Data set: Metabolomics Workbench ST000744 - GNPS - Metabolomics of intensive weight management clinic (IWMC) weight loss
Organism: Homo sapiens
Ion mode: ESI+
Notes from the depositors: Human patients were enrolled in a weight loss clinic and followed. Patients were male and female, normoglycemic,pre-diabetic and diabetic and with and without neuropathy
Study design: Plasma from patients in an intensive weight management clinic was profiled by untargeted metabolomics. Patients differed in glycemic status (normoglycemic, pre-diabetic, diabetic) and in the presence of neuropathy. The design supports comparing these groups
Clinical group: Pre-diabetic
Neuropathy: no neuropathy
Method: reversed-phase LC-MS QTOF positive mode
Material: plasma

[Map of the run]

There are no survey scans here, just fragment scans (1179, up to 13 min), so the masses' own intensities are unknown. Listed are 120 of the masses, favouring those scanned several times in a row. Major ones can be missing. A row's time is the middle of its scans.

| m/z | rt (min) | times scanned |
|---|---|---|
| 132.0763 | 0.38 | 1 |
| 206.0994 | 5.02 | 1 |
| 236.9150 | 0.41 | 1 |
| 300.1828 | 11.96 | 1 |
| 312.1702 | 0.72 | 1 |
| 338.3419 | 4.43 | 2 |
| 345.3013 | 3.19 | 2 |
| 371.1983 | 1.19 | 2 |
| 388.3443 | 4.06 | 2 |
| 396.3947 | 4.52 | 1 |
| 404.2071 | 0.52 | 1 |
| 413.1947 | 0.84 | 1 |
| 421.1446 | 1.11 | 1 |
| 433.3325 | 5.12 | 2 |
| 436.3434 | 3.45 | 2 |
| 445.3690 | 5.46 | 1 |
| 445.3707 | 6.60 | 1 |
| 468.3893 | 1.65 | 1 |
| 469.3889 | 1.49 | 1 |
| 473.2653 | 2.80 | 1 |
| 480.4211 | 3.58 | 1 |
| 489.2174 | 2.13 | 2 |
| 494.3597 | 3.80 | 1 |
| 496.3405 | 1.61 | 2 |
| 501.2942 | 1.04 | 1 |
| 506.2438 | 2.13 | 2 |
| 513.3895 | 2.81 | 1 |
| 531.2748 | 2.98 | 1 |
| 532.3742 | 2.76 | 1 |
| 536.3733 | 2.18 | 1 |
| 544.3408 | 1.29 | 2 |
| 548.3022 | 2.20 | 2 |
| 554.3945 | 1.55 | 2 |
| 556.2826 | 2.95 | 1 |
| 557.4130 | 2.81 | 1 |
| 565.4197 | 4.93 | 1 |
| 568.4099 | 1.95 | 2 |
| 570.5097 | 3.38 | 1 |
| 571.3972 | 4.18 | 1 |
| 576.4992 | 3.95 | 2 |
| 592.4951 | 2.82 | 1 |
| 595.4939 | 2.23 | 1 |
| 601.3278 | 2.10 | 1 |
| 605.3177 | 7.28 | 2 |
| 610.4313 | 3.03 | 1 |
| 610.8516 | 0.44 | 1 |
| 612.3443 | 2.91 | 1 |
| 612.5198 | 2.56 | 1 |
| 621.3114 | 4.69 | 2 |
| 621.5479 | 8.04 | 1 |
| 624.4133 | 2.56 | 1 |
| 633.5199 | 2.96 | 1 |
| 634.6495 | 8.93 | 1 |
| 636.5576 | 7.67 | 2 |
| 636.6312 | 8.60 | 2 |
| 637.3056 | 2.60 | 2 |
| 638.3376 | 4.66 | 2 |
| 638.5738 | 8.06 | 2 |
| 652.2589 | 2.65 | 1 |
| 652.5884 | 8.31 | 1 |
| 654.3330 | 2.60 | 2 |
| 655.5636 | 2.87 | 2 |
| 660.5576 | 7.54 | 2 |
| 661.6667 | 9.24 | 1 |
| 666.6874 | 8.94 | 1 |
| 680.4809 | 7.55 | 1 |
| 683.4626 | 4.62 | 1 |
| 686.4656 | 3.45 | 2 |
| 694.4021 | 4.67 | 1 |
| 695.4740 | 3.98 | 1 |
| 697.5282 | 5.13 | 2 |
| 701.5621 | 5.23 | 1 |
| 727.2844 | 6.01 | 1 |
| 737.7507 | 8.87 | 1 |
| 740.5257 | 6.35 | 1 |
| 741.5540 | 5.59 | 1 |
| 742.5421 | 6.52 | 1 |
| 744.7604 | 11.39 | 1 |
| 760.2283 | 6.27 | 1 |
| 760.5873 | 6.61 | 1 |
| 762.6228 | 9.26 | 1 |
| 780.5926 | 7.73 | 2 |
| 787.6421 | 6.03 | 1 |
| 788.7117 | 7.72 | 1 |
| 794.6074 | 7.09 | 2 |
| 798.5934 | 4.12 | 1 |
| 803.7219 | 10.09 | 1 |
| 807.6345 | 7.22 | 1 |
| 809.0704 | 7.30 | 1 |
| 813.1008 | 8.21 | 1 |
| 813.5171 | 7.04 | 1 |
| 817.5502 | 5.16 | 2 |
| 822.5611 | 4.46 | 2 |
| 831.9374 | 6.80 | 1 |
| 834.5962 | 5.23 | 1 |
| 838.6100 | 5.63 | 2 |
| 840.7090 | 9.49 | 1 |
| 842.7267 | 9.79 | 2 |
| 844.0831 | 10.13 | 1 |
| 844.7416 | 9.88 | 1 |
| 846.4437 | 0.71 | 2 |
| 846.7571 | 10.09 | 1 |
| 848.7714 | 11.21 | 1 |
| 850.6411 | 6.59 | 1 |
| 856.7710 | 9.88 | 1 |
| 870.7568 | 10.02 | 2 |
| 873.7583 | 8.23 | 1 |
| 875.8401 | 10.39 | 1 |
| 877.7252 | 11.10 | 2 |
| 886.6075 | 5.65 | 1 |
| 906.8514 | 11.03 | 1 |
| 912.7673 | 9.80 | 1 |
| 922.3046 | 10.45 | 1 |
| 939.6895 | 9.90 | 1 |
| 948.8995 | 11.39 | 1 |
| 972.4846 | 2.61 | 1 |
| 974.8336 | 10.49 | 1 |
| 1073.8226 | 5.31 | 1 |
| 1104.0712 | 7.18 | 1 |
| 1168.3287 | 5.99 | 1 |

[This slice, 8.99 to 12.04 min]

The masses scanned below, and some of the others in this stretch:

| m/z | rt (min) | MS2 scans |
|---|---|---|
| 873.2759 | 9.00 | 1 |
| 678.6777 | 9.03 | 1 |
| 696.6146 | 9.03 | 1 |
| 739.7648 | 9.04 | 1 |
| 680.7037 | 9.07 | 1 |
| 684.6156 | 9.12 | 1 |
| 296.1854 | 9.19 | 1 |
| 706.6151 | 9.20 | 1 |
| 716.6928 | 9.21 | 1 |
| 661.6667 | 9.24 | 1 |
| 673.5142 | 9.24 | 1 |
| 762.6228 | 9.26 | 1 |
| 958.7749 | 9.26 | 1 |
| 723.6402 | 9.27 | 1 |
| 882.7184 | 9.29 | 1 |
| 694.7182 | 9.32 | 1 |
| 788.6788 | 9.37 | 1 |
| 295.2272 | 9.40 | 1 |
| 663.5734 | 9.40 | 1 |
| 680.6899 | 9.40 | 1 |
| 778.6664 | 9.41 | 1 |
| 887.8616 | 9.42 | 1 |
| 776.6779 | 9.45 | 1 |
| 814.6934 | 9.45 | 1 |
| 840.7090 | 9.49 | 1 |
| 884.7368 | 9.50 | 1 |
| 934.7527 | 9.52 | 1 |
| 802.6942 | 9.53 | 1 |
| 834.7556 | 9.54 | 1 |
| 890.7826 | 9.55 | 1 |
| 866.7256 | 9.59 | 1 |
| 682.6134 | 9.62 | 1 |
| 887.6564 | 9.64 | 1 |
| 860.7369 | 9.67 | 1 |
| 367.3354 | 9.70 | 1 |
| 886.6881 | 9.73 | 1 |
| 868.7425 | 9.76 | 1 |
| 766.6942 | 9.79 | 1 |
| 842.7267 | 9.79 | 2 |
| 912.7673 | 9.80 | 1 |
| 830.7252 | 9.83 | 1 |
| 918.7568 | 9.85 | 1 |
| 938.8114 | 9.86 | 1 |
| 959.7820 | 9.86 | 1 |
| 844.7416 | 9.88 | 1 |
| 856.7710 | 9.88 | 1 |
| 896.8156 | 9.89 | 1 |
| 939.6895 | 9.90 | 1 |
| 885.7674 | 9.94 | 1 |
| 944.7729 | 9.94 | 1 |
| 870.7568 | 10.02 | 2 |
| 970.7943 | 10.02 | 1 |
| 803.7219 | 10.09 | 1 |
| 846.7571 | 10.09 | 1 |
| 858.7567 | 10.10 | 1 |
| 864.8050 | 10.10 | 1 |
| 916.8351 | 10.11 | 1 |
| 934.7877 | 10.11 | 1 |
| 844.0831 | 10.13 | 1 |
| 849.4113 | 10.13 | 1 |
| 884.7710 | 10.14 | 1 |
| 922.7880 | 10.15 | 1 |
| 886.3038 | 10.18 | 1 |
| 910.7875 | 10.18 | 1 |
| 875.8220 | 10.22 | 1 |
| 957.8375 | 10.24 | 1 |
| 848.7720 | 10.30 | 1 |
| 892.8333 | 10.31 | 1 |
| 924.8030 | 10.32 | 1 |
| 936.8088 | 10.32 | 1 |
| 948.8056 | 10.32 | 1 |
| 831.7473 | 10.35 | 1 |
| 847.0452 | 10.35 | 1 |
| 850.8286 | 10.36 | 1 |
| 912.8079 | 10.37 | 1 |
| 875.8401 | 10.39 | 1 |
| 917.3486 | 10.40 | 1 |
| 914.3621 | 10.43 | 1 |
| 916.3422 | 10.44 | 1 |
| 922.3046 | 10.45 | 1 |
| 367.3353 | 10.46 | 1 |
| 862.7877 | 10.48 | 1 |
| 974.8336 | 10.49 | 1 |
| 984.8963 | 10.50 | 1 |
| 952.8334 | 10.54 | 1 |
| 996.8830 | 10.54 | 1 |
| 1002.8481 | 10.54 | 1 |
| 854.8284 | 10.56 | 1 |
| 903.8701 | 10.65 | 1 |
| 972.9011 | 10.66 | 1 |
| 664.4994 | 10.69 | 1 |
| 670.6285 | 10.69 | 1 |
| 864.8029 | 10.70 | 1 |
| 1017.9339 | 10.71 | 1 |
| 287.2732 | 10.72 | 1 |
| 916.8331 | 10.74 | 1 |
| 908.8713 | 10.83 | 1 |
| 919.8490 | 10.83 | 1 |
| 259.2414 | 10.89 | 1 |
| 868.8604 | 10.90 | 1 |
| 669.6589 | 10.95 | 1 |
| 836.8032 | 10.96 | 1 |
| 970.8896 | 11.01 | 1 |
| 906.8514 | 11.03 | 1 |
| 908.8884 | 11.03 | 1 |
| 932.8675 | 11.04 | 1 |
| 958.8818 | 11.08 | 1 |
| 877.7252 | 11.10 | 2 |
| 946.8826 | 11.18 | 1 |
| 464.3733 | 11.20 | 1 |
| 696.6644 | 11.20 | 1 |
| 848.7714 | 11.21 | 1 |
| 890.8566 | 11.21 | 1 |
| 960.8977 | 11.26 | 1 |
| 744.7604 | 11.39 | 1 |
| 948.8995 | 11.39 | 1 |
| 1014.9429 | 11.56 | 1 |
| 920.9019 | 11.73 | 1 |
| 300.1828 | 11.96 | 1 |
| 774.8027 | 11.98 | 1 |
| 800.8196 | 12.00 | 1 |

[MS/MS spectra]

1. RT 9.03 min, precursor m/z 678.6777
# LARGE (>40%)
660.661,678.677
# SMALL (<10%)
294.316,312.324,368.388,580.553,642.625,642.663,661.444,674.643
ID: Likely formula C44H87NO3 ([M+H]+, ion C44H88NO3+). This scan alone may not settle the call. (p = 0.85).
Peak formulas, by exact mass: 660.661: C44H86NO2+ loss of H2O | 678.677: C44H88NO3+ precursor

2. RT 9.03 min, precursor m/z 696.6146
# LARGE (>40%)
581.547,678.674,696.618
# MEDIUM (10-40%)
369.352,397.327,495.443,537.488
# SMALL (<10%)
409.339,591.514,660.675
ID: Best ion formula, uncertain: C42H82NO6+. (p = 0.70).
Peak formulas, by exact mass: 369.352: C27H45+ | 495.443: C31H59O4+ | 537.488: C34H65O4+ | 581.547: C37H73O4+ | 696.618: C42H82NO6+ precursor

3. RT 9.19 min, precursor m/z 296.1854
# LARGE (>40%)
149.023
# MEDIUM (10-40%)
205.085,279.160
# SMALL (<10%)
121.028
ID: [M+NH4]+ of C16H22O4; probably Dibutyl phthalate, CCCCOC(=O)c1ccccc1C(=O)OCCCC or a near isomer. (p = 0.90).
Peak formulas, by exact mass: 149.023: C8H5O3+ | 279.160: C16H23O4+ loss of NH3
Possible structures for C16H22O4 [M+NH4]+ (probability): Dibutyl phthalate, CCCCOC(=O)c1ccccc1C(=O)OCCCC 0.45 | Diisobutyl phthalate, CC(C)COC(=O)c1ccccc1C(=O)OCC(C)C 0.03 | something else 0.52

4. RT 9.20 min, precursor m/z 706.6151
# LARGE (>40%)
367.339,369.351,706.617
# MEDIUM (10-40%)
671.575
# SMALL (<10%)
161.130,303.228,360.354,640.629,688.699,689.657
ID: Probably CE 20:4;O, C47H76O3, as [M+NH4]+. This scan alone may not settle the call. (p = 0.90).
Peak formulas, by exact mass: 369.351: C27H45+ | 671.575: C47H75O2+ loss of H2O + NH3 | 706.617: C47H80NO3+ precursor

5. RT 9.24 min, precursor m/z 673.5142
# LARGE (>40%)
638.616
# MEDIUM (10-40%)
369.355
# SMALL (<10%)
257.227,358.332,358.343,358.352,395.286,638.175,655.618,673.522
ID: Reads as inorganic or metal-containing ion. (p = 0.80)

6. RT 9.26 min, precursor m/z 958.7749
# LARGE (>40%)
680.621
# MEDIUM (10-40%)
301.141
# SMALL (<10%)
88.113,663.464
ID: Best ion formula, uncertain: C56H105NNaO9+. This ion alone may not settle the call. (p = 0.66).
Peak formulas, by exact mass: 88.113: C5H14N+ | 301.141: C16H22NaO4+ | 680.621: C42H82NO5+

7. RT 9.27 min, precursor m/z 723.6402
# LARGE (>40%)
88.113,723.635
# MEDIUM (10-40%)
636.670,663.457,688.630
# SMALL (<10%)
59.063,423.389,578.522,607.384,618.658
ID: Best ion formula, uncertain: C47H83N2O3+. This ion alone may not settle the call.

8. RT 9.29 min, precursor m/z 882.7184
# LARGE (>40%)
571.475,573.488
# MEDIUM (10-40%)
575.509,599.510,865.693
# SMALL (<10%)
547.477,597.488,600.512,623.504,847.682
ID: Likely formula C55H92O7 ([M+NH4]+, ion C55H96NO7+). (p = 0.74).
Peak formulas, by exact mass: 573.488: C37H65O4+ | 597.488: C39H65O4+ | 623.504: C41H67O4+ | 847.682: C55H91O6+ loss of H2O + NH3 | 865.693: C55H93O7+ loss of NH3

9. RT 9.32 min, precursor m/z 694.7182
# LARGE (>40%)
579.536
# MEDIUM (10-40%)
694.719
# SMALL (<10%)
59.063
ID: Reads as inorganic or metal-containing ion. (p = 0.80)

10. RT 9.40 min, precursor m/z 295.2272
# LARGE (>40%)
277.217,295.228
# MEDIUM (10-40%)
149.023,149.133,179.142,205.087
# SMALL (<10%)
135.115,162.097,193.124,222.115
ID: Tentatively the lipid FA 18:3;O (C18H30O3, [M+H]+). (p = 0.58).
Peak formulas, by exact mass: 149.133: C11H17+ | 277.217: C18H29O2+ loss of H2O | 295.228: C18H31O3+ precursor

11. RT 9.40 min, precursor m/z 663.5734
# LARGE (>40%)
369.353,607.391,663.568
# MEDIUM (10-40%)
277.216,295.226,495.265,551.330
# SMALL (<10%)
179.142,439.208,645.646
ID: Likely formula C45H74O3 ([M+H]+, ion C45H75O3+). (p = 0.98).
Peak formulas, by exact mass: 277.216: C18H29O2+ | 295.226: C18H31O3+ | 369.353: C27H45+ | 663.568: C45H75O3+ precursor

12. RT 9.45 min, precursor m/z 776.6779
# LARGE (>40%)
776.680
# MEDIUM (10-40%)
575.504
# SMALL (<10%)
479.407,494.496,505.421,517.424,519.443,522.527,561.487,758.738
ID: The ion is C48H90NO6+. (p = 0.96). Class: Glycerolipids.
Peak formulas, by exact mass: 479.407: C30H55O4+ | 494.496: C32H64NO2+ | 517.424: C33H57O4+ | 519.443: C33H59O4+ | 522.527: C34H68NO2+ | 561.487: C36H65O4+ | 575.504: C37H67O4+ | 776.680: C48H90NO6+ precursor

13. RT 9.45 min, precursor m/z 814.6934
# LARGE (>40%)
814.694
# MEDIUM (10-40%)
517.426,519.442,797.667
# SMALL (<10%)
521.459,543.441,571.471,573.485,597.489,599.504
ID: The ion is C51H92NO6+. (p = 0.97).
Peak formulas, by exact mass: 517.426: C33H57O4+ | 519.442: C33H59O4+ | 521.459: C36H59NO+• | 543.441: C35H59O4+ | 571.471: C37H63O4+ | 573.485: C37H65O4+ | 597.489: C39H65O4+ | 599.504: C39H67O4+ | 797.667: C51H89O6+ loss of NH3 | 814.694: C51H92NO6+ precursor

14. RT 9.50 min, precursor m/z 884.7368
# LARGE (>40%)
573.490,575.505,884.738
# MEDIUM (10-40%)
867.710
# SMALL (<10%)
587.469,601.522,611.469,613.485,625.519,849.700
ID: Best ion formula, uncertain: C55H98NO7+.
Peak formulas, by exact mass: 573.490: C37H65O4+ | 575.505: C37H67O4+ | 601.522: C39H69O4+ | 611.469: C39H63O5+ | 849.700: C55H93O6+ loss of H2O + NH3 | 867.710: C55H95O7+ loss of NH3 | 884.738: C55H98NO7+ precursor

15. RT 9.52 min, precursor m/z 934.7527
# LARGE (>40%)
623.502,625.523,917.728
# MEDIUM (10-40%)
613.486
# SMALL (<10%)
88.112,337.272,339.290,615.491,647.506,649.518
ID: Best ion formula, uncertain: C59H100NO7+. (p = 0.89).
Peak formulas, by exact mass: 339.290: C21H39O3+ | 623.502: C41H67O4+ | 625.523: C44H67NO+• | 647.506: C43H67O4+ | 917.728: C59H97O7+ loss of NH3

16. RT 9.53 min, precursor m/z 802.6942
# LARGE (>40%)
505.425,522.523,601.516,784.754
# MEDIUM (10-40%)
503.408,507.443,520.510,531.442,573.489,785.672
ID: Best ion formula, uncertain: C50H92NO6+. (p = 0.88).
Peak formulas, by exact mass: 503.408: C32H55O4+ | 505.425: C32H57O4+ | 507.443: C32H59O4+ | 520.510: C34H66NO2+ | 522.523: C34H68NO2+ | 531.442: C34H59O4+ | 573.489: C37H65O4+ | 601.516: C39H69O4+

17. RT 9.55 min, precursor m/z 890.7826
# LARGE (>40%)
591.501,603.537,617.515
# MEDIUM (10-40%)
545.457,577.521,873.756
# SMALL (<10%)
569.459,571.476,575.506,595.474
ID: Best ion formula, uncertain: C55H104NO7+.
Peak formulas, by exact mass: 545.457: C35H61O4+ | 575.506: C37H67O4+ | 577.521: C37H69O4+ | 591.501: C37H67O5+ | 603.537: C39H71O4+ | 617.515: C39H69O5+ | 873.756: C55H101O7+ loss of NH3

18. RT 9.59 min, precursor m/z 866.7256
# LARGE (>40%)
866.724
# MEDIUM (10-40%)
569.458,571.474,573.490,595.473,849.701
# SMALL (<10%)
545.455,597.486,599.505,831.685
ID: The ion is C55H96NO6+. (p = 0.99).
Peak formulas, by exact mass: 545.455: C35H61O4+ | 569.458: C37H61O4+ | 571.474: C37H63O4+ | 595.473: C39H63O4+ | 597.486: C39H65O4+ | 599.505: C39H67O4+ | 831.685: C55H91O5+ loss of H2O + NH3 | 849.701: C55H93O6+ loss of NH3 | 866.724: C55H96NO6+ precursor

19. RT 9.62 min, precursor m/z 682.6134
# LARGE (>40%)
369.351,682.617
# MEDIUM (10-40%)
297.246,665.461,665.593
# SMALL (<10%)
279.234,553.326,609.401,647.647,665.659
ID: Lipid CE 18:2;O (C45H76O3, [M+NH4]+); chains and positions are not fixed. This scan alone may not settle the call. (p = 0.91).
Peak formulas, by exact mass: 297.246: C21H31N+• | 369.351: C27H45+ | 682.617: C45H80NO3+ precursor

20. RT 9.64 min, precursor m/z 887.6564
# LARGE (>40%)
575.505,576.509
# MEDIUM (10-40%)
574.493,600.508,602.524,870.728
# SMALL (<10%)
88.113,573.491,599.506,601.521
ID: Best ion formula, uncertain: C55H92KO6+.
Peak formulas, by exact mass: 573.491: C37H65O4+ | 574.493: C37H66O4+• | 575.505: C37H67O4+ | 576.509: C37H68O4+• | 599.506: C39H67O4+ | 600.508: C39H68O4+• | 601.521: C39H69O4+ | 602.524: C39H70O4+•

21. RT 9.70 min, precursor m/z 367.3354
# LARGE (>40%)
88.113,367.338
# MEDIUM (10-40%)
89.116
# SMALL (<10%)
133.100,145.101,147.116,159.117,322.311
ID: The ion is C27H43+. May be an in-source fragment. Much of the strong signal is not assigned to this ion.

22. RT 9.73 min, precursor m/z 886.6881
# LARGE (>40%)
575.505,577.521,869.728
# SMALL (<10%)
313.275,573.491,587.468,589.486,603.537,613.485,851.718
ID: Best ion formula, uncertain: C57H92NO6+.
Peak formulas, by exact mass: 575.505: C37H67O4+ | 577.521: C37H69O4+

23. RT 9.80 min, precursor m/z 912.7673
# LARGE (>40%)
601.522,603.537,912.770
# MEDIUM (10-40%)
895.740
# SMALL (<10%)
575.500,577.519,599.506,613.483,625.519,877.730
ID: The ion is C57H102NO7+. (p = 0.99).
Peak formulas, by exact mass: 575.500: C37H67O4+ | 577.519: C37H69O4+ | 599.506: C39H67O4+ | 601.522: C39H69O4+ | 613.483: C39H65O5+ | 625.519: C41H69O4+ | 877.730: C57H97O6+ loss of H2O + NH3 | 895.740: C57H99O7+ loss of NH3 | 912.770: C57H102NO7+ precursor

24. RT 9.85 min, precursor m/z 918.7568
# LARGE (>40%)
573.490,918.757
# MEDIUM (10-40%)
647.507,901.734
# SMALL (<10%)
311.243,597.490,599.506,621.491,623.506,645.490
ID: The ion is C59H100NO6+. (p = 0.99). Class: Glycerolipids.
Peak formulas, by exact mass: 621.491: C41H65O4+ | 623.506: C41H67O4+ | 645.490: C43H65O4+ | 918.757: C59H100NO6+ precursor

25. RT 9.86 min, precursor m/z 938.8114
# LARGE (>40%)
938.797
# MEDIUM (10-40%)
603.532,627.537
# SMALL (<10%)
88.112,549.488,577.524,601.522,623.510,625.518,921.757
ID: The ion is C60H108NO6+. (p = 0.98). Class: Glycerolipids.
Peak formulas, by exact mass: 549.488: C35H65O4+ | 577.524: C40H67NO+• | 601.522: C39H69O4+ | 603.532: C39H71O4+ | 623.510: C37H69NO6+• | 625.518: C41H69O4+ | 627.537: C41H71O4+

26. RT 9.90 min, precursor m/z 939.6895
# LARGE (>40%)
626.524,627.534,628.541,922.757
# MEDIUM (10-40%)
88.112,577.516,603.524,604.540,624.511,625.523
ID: Best ion formula, uncertain: C59H96KO6+.
Peak formulas, by exact mass: 577.516: C37H69O4+ | 603.524: C41H72K+ | 604.540: C39H72O4+• | 625.523: C41H69O4+ | 626.524: C41H70O4+• | 627.534: C41H71O4+ | 628.541: C41H72O4+•

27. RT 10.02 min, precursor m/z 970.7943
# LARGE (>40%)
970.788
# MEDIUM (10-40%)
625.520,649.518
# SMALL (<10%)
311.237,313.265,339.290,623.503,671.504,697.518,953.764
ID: Best ion formula, uncertain: C63H104NO6+.
Peak formulas, by exact mass: 311.237: C22H31O+ | 339.290: C21H39O3+ | 623.503: C41H67O4+ | 625.520: C41H69O4+ | 649.518: C43H69O4+ | 671.504: C45H67O4+ | 697.518: C47H69O4+ | 953.764: C63H101O6+ loss of NH3 | 970.788: C63H104NO6+ precursor

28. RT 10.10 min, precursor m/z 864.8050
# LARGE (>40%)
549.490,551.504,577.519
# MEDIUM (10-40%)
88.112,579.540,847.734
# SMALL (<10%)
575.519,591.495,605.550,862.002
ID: The ion is C54H106NO6+. (p = 0.98).
Peak formulas, by exact mass: 549.490: C35H65O4+ | 551.504: C35H67O4+ | 577.519: C37H69O4+ | 605.550: C39H73O4+

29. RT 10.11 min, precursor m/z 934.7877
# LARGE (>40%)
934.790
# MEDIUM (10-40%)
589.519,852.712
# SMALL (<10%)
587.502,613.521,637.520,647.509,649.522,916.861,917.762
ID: The ion is C60H104NO6+. (p = 0.99).
Peak formulas, by exact mass: 587.502: C38H67O4+ | 589.519: C38H69O4+ | 637.520: C42H69O4+ | 647.509: C39H69NO6+• | 649.522: C43H69O4+ | 852.712: C54H94NO6+ loss of C6H10 | 917.762: C60H101O6+ loss of NH3 | 934.790: C60H104NO6+ precursor

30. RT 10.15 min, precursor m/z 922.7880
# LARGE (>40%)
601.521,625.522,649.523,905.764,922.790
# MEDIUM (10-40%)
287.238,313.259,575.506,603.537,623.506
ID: The ion is C59H104NO6+. (p = 1.00).
Peak formulas, by exact mass: 287.238: C20H31O+ | 623.506: C41H67O4+ | 625.522: C41H69O4+ | 649.523: C43H69O4+ | 922.790: C59H104NO6+ precursor

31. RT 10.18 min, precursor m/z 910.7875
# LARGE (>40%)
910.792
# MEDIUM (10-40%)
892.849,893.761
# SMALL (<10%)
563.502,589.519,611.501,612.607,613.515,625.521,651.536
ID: Level 3: TG 55:6 | C58H100O6 | [M+NH4]+.
Peak formulas, by exact mass: 563.502: C36H67O4+ | 589.519: C38H69O4+ | 611.501: C40H67O4+ | 612.607: C42H78NO+ | 625.521: C41H69O4+ | 651.536: C43H71O4+ | 893.761: C58H101O6+ loss of NH3 | 910.792: C58H104NO6+ precursor

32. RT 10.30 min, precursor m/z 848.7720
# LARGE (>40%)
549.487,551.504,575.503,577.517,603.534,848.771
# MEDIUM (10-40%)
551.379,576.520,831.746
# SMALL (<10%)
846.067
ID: Lipid: TG 50:2 (C53H98O6, [M+NH4]+).
Peak formulas, by exact mass: 549.487: C35H65O4+ | 551.504: C35H67O4+ | 575.503: C37H67O4+ | 576.520: C33H70NO6+ | 577.517: C37H69O4+ | 603.534: C39H71O4+ | 831.746: C53H99O6+ loss of NH3 | 848.771: C53H102NO6+ precursor

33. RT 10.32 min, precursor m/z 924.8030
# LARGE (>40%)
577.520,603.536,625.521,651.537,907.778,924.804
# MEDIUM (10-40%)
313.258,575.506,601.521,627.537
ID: The ion is C59H106NO6+. (p = 1.00).
Peak formulas, by exact mass: 577.520: C37H69O4+ | 601.521: C39H69O4+ | 603.536: C39H71O4+ | 625.521: C41H69O4+ | 627.537: C41H71O4+ | 651.537: C43H71O4+ | 907.778: C59H103O6+ loss of NH3 | 924.804: C59H106NO6+ precursor

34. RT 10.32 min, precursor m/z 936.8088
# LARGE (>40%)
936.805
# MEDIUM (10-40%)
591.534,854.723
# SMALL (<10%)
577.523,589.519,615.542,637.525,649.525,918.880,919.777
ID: The ion is C60H106NO6+. (p = 0.99).
Peak formulas, by exact mass: 589.519: C38H69O4+ | 591.534: C38H71O4+ | 637.525: C38H71NO6+• | 649.525: C39H71NO6+• | 854.723: C54H96NO6+ loss of C6H10 | 919.777: C60H103O6+ loss of NH3 | 936.805: C60H106NO6+ precursor

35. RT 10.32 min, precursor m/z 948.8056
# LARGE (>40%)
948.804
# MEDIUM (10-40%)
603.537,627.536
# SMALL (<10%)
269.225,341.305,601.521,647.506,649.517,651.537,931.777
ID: The ion is C61H106NO6+. (p = 1.00).
Peak formulas, by exact mass: 269.225: C20H29+ | 341.305: C21H41O3+ | 601.521: C39H69O4+ | 627.536: C41H71O4+ | 647.506: C43H67O4+ | 649.517: C43H69O4+ | 651.537: C43H71O4+ | 931.777: C61H103O6+ loss of NH3 | 948.804: C61H106NO6+ precursor

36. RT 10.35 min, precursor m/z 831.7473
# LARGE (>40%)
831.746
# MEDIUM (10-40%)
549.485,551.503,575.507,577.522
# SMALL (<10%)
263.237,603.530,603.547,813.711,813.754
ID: Comes out with scan 32, and together they fit one molecule, C53H98O6, as [M+NH4]+ there and [M+H]+ here. So this ion is probably C53H99O6+.
Peak formulas, by exact mass: 263.237: C18H31O+ | 549.485: C35H65O4+ | 551.503: C35H67O4+ | 577.522: C37H69O4+ | 831.746: C53H99O6+ precursor

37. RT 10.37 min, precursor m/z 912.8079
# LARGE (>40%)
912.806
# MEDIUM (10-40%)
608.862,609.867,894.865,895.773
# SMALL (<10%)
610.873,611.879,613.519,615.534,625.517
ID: Best ion formula, uncertain: C58H106NO6+. (p = 0.89).
Peak formulas, by exact mass: 613.519: C40H69O4+ | 615.534: C40H71O4+ | 625.517: C41H69O4+ | 895.773: C58H103O6+ loss of NH3 | 912.806: C58H106NO6+ precursor

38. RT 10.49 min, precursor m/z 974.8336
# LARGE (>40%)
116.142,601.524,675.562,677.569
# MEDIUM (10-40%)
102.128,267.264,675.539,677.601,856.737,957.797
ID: By mass alone: 102.128 C6H16N+.

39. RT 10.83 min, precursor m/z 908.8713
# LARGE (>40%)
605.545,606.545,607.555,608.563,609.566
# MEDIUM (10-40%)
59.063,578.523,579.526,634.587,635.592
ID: The ion is C57H114NO6+. (p = 1.00). Class: Glycerolipids.
Peak formulas, by exact mass: 608.563: C38H74NO4+

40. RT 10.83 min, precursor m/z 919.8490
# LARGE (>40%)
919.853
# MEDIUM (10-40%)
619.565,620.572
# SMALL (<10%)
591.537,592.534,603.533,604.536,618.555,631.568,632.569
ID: Best ion formula, uncertain: C58H112NO6+.

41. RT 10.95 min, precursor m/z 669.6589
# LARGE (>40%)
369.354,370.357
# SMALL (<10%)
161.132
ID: Candidate ion formulas, none certain: C46H85O2+ 0.63. If right, neutral C46H84O2, [M+H]+.

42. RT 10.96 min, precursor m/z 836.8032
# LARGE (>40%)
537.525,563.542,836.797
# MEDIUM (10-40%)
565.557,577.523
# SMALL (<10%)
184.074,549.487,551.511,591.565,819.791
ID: [M+NH4]+ of TG O-50:1, C53H102O5; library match, given at the level the spectrum supports.
Peak formulas, by exact mass: 537.525: C35H69O3+ | 563.542: C37H71O3+ | 565.557: C37H73O3+ | 836.797: C53H106NO5+ precursor

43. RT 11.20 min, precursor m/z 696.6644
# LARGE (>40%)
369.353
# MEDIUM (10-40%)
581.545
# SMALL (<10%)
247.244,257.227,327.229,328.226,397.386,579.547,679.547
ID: [M+NH4]+ of CE 20:1, C47H82O2 (rule-based lipid annotation). The chain is known only by its carbons and double bonds.
Peak formulas, by exact mass: 369.353: C27H45+

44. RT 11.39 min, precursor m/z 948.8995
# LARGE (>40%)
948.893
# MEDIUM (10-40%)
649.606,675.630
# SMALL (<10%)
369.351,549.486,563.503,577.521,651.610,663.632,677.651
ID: Lipid: TG 57:1 (C60H114O6, [M+NH4]+).
Peak formulas, by exact mass: 369.351: C27H45+ | 549.486: C35H65O4+ | 563.503: C36H67O4+ | 577.521: C37H69O4+ | 663.632: C43H83O4+ | 675.630: C44H83O4+ | 948.893: C60H118NO6+ precursor

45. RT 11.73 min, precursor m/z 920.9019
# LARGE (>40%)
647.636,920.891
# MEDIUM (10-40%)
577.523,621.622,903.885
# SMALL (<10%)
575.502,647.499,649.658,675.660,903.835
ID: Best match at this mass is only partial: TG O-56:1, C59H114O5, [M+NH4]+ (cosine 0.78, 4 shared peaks).

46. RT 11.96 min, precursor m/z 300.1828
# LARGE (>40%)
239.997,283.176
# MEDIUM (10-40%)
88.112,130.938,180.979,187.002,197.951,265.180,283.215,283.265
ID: Best ion formula, uncertain: C15H26NO5+.

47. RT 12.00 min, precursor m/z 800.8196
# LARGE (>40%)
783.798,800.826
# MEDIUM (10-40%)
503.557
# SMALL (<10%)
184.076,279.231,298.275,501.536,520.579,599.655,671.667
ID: Best ion formula, uncertain: C54H106NO2+. (p = 0.59).
Peak formulas, by exact mass: 298.275: C18H36NO2+ | 503.557: C36H71+ | 520.579: C36H74N+ | 671.667: C46H87O2+ | 783.798: C54H103O2+ loss of NH3 | 800.826: C54H106NO2+ precursor

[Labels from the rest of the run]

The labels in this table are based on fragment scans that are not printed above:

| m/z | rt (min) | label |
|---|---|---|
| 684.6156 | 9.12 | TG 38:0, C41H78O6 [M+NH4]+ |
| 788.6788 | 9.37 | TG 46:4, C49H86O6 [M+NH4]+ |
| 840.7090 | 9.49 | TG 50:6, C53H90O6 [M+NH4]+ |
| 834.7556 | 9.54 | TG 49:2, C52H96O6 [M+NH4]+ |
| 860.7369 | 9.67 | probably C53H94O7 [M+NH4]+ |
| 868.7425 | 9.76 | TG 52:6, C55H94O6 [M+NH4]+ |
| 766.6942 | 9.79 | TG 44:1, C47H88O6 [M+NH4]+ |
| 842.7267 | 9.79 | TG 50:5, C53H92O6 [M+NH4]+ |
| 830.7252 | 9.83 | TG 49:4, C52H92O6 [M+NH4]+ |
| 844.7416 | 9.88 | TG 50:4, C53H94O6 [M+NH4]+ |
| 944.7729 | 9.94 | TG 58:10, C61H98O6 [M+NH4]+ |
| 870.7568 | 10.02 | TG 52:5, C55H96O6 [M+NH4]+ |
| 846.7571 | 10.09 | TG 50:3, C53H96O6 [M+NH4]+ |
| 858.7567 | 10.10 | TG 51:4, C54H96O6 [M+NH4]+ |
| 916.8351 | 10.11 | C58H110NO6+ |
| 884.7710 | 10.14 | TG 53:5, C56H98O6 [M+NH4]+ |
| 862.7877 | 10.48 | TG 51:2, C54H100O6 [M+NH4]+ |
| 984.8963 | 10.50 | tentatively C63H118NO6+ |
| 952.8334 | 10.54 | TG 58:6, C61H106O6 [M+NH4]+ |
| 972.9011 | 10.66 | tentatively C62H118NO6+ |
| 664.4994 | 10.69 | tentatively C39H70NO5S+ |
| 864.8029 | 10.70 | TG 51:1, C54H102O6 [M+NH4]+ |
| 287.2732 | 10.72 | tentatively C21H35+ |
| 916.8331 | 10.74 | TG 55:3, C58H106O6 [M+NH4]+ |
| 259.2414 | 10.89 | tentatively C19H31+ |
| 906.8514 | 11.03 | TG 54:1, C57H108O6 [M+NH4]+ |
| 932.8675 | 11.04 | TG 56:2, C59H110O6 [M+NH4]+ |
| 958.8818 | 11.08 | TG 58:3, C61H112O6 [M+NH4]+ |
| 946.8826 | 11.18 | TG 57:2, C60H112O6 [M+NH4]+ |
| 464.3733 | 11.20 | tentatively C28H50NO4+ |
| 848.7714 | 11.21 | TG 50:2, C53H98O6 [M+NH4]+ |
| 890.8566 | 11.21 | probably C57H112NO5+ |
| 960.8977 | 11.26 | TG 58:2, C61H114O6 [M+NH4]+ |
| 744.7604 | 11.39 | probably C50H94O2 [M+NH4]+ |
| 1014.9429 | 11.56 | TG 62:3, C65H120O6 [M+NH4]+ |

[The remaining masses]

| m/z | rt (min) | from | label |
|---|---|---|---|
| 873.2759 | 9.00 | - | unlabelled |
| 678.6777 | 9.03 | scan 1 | probably C44H87NO3 [M+H]+ |
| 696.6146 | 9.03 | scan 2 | tentatively C42H82NO6+ |
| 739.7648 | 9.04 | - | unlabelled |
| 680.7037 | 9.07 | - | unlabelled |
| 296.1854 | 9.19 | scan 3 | likely Dibutyl phthalate or an isomer, C16H22O4 [M+NH4]+, usually a lab contaminant |
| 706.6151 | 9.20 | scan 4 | likely CE 20:4;O, C47H76O3 [M+NH4]+ |
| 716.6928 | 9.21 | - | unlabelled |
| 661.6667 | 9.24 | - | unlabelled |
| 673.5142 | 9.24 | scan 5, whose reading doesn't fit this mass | unlabelled |
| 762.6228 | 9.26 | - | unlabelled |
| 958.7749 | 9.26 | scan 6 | tentatively C56H105NNaO9+ |
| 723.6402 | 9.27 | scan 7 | tentatively C47H83N2O3+ |
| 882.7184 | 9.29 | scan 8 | probably C55H92O7 [M+NH4]+ |
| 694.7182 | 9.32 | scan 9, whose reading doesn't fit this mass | unlabelled |
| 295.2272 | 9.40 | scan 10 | tentatively FA 18:3;O, C18H30O3 [M+H]+ |
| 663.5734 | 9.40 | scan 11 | probably C45H74O3 [M+H]+ |
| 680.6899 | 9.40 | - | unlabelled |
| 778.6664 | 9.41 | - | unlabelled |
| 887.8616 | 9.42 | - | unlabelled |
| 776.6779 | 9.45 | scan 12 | C48H90NO6+ |
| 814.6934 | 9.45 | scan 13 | C51H92NO6+ |
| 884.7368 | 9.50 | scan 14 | tentatively C55H98NO7+ |
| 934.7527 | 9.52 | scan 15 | tentatively C59H100NO7+ |
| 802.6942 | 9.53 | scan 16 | tentatively C50H92NO6+ |
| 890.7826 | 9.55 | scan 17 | tentatively C55H104NO7+ |
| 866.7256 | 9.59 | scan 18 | C55H96NO6+ |
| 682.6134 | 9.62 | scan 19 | likely CE 18:2;O, C45H76O3 [M+NH4]+ |
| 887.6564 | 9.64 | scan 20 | tentatively C55H92KO6+ |
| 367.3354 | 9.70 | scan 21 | probably C27H43+ (the spectrum may be mixed) |
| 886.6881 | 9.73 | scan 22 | tentatively C57H92NO6+ |
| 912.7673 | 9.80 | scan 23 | C57H102NO7+ |
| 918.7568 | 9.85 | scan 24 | C59H100NO6+ |
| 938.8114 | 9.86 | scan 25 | C60H108NO6+ |
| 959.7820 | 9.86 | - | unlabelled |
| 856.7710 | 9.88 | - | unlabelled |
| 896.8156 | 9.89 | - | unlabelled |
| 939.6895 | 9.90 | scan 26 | tentatively C59H96KO6+ |
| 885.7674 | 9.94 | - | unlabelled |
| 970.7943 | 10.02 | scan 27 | tentatively C63H104NO6+ |
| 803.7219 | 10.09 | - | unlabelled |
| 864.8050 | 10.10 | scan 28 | C54H106NO6+ |
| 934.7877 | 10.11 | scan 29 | C60H104NO6+ |
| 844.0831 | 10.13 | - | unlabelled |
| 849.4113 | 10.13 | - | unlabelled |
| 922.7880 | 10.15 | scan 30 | C59H104NO6+ |
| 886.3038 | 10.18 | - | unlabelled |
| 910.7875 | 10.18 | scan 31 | TG 55:6, C58H100O6 [M+NH4]+ |
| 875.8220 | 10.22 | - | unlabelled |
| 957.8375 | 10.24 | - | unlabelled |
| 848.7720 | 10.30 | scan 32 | TG 50:2, C53H98O6 [M+NH4]+ |
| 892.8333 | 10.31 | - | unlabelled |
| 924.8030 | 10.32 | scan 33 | C59H106NO6+ |
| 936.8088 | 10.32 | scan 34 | C60H106NO6+ |
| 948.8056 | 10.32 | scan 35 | C61H106NO6+ |
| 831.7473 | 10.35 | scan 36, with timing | probably [M+H]+ of the molecule that gives 848.7720 (TG 50:2) |
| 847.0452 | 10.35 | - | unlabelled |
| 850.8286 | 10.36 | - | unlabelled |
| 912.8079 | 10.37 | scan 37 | tentatively C58H106NO6+ |
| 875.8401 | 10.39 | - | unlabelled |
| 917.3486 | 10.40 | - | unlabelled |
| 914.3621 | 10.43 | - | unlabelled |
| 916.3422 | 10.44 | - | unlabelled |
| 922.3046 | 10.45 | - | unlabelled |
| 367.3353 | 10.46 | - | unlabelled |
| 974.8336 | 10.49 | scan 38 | unlabelled |
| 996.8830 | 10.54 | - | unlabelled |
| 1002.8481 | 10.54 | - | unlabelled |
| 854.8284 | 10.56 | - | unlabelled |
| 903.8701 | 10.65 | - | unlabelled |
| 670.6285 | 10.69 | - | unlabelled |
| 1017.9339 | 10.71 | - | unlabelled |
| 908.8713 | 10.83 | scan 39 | C57H114NO6+ |
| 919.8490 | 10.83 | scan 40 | perhaps an isotope peak of C58H112NO6+ |
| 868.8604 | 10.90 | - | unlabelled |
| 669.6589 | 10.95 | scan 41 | unlabelled |
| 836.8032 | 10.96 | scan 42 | putatively TG O-50:1, C53H102O5 [M+NH4]+ |
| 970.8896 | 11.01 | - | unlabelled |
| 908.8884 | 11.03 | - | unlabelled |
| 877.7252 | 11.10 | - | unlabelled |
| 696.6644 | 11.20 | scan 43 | CE 20:1, C47H82O2 [M+NH4]+ |
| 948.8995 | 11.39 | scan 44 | TG 57:1, C60H114O6 [M+NH4]+ |
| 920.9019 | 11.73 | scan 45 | unlabelled |
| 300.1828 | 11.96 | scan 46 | tentatively C15H26NO5+ |
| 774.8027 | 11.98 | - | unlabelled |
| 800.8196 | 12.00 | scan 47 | tentatively C54H106NO2+ |

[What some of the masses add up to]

- At 10.30 min, 2 masses probably come from one molecule, TG 50:2 (C53H98O6): 848.7720 [M+NH4]+ and 831.7473 [M+H]+.